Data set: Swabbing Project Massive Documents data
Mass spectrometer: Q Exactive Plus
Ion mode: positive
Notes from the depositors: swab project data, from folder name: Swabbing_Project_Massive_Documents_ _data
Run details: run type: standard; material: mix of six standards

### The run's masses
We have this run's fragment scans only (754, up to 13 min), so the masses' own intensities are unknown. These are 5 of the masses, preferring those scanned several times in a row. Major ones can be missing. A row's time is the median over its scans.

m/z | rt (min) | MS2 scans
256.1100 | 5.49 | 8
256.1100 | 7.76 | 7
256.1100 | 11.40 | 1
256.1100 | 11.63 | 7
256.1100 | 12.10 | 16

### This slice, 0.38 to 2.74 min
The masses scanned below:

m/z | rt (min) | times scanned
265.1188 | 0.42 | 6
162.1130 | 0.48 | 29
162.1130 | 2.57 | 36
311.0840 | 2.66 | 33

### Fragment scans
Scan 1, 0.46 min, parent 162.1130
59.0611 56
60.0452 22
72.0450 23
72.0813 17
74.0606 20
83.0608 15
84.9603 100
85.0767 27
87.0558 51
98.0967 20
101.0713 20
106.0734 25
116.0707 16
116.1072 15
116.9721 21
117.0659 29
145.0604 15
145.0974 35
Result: Ion formula C7H16NO3+; adduct and structure open. Some main peaks are unassigned, so the spectrum may be mixed.

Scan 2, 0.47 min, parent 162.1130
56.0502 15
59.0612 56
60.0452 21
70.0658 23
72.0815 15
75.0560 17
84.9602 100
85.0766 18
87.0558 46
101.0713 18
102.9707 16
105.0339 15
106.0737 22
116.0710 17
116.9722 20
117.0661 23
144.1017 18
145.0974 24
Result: Ion formula C7H16NO3+; adduct and structure open. Some main peaks are unassigned, so the spectrum may be mixed.

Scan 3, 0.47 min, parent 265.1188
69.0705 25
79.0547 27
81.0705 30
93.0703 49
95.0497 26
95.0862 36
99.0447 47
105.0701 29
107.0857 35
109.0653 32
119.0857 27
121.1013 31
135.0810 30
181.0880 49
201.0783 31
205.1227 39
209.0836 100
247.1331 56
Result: Ion formula C13H17N2O4+; adduct and structure open. This scan alone may not settle the call.
Assigned peaks: 201.0783 C12H11NO2+• | 135.0810 C9H11O+ | 121.1013 C9H13+ | 119.0857 C9H11+ | 109.0653 C7H9O+ | 107.0857 C8H11+ | 105.0701 C8H9+ | 99.0447 C5H7O2+ | 95.0862 C7H11+ | 95.0497 C6H7O+ | 93.0703 C7H9+ | 81.0705 C6H9+ | 79.0547 C6H7+ | 69.0705 C5H9+

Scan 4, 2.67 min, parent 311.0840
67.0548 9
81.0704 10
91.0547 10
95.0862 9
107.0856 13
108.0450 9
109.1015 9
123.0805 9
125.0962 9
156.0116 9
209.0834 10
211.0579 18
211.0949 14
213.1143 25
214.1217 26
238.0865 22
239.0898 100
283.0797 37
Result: Best ion formula, uncertain: C12H15N4O4S+. This scan alone may not settle the call.
Assigned peaks: 239.0898 C10H13N3O4+• | 214.1217 C12H14N4+• | 213.1143 C12H13N4+ loss of H2O4S | 211.0949 C9H13N3O3+• | 211.0579 C8H9N3O4+• | 209.0834 C12H9N4+ | 156.0116 C6H6NO2S+ | 125.0962 C8H13O+ | 123.0805 C8H11O+ | 109.1015 C8H13+ | 108.0450 C6H6NO+ | 107.0856 C8H11+ | 95.0862 C7H11+ | 91.0547 C7H7+ | 81.0704 C6H9+ | 67.0548 C5H7+

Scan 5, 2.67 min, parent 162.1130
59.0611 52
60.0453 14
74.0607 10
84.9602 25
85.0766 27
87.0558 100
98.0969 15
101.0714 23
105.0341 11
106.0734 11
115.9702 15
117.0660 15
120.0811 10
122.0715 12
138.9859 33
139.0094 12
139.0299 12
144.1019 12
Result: Ion formula C7H16NO3+; adduct and structure open. This scan alone may not settle the call. Some main peaks are unassigned, so the spectrum may be mixed.

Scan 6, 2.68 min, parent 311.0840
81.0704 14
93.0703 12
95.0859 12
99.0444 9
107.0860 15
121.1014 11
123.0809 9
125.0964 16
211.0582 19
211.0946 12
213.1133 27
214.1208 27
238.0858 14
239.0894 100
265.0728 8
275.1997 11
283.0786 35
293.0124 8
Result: Best ion formula, uncertain: C12H15N4O4S+. This scan alone may not settle the call.
Assigned peaks: 239.0894 C10H13N3O4+• | 214.1208 C12H14N4+• | 213.1133 C12H13N4+ loss of H2O4S | 211.0946 C9H13N3O3+• | 211.0582 C8H9N3O4+• | 125.0964 C8H13O+ | 123.0809 C8H11O+ | 121.1014 C9H13+ | 107.0860 C8H11+ | 99.0444 C5H7O2+ | 95.0859 C7H11+ | 93.0703 C7H9+ | 81.0704 C6H9+

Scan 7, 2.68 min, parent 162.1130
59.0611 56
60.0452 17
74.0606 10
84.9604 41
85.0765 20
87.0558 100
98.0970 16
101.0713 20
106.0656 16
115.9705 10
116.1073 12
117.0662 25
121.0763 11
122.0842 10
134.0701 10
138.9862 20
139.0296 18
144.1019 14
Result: Ion formula C7H16NO3+; adduct and structure open. This scan alone may not settle the call. Some main peaks are unassigned, so the spectrum may be mixed.

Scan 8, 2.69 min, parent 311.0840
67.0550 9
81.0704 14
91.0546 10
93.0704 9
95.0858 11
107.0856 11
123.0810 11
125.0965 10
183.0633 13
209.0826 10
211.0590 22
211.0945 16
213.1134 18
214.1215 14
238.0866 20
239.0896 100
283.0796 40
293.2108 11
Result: Best ion formula, uncertain: C12H15N4O4S+. This scan alone may not settle the call.
Assigned peaks: 239.0896 C10H13N3O4+• | 214.1215 C12H14N4+• | 213.1134 C12H13N4+ loss of H2O4S | 211.0945 C9H13N3O3+• | 211.0590 C8H9N3O4+• | 183.0633 C7H9N3O3+• | 125.0965 C8H13O+ | 123.0810 C8H11O+ | 107.0856 C8H11+ | 95.0858 C7H11+ | 93.0704 C7H9+ | 91.0546 C7H7+ | 81.0704 C6H9+ | 67.0550 C5H7+

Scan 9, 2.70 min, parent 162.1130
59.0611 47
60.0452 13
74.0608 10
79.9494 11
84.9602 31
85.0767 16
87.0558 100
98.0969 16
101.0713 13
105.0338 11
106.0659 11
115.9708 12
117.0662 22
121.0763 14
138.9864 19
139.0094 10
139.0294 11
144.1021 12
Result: Ion formula C7H16NO3+; adduct and structure open. This scan alone may not settle the call. Some main peaks are unassigned, so the spectrum may be mixed.

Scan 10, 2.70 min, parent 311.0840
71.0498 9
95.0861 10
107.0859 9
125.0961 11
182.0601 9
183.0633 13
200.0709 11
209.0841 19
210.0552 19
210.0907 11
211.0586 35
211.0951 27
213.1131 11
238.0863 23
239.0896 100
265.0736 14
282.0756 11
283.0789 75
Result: Best ion formula, uncertain: C12H15N4O4S+. This scan alone may not settle the call.
Assigned peaks: 239.0896 C10H13N3O4+• | 213.1131 C12H13N4+ loss of H2O4S | 211.0951 C9H13N3O3+• | 211.0586 C8H9N3O4+• | 210.0907 C12H10N4+• | 200.0709 C10H8N4O+• | 183.0633 C7H9N3O3+• | 125.0961 C8H13O+ | 107.0859 C8H11+ | 95.0861 C7H11+ | 71.0498 C4H7O+

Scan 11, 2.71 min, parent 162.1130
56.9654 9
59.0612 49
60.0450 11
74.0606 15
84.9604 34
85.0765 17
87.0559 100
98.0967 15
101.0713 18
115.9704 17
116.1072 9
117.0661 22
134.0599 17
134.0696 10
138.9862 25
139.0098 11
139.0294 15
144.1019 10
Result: Ion formula C7H16NO3+; adduct and structure open. This scan alone may not settle the call. Some main peaks are unassigned, so the spectrum may be mixed.

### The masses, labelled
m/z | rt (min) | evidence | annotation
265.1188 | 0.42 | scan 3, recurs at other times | probably C13H17N2O4+ (perhaps background, or a peak's tail)
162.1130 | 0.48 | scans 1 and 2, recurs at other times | probably C7H16NO3+ (the spectrum may be mixed) (perhaps background, or a peak's tail)
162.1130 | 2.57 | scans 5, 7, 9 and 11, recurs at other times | probably C7H16NO3+ (the spectrum may be mixed) (perhaps background, or a peak's tail)
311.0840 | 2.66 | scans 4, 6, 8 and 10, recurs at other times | tentatively C12H15N4O4S+ (perhaps background, or a peak's tail)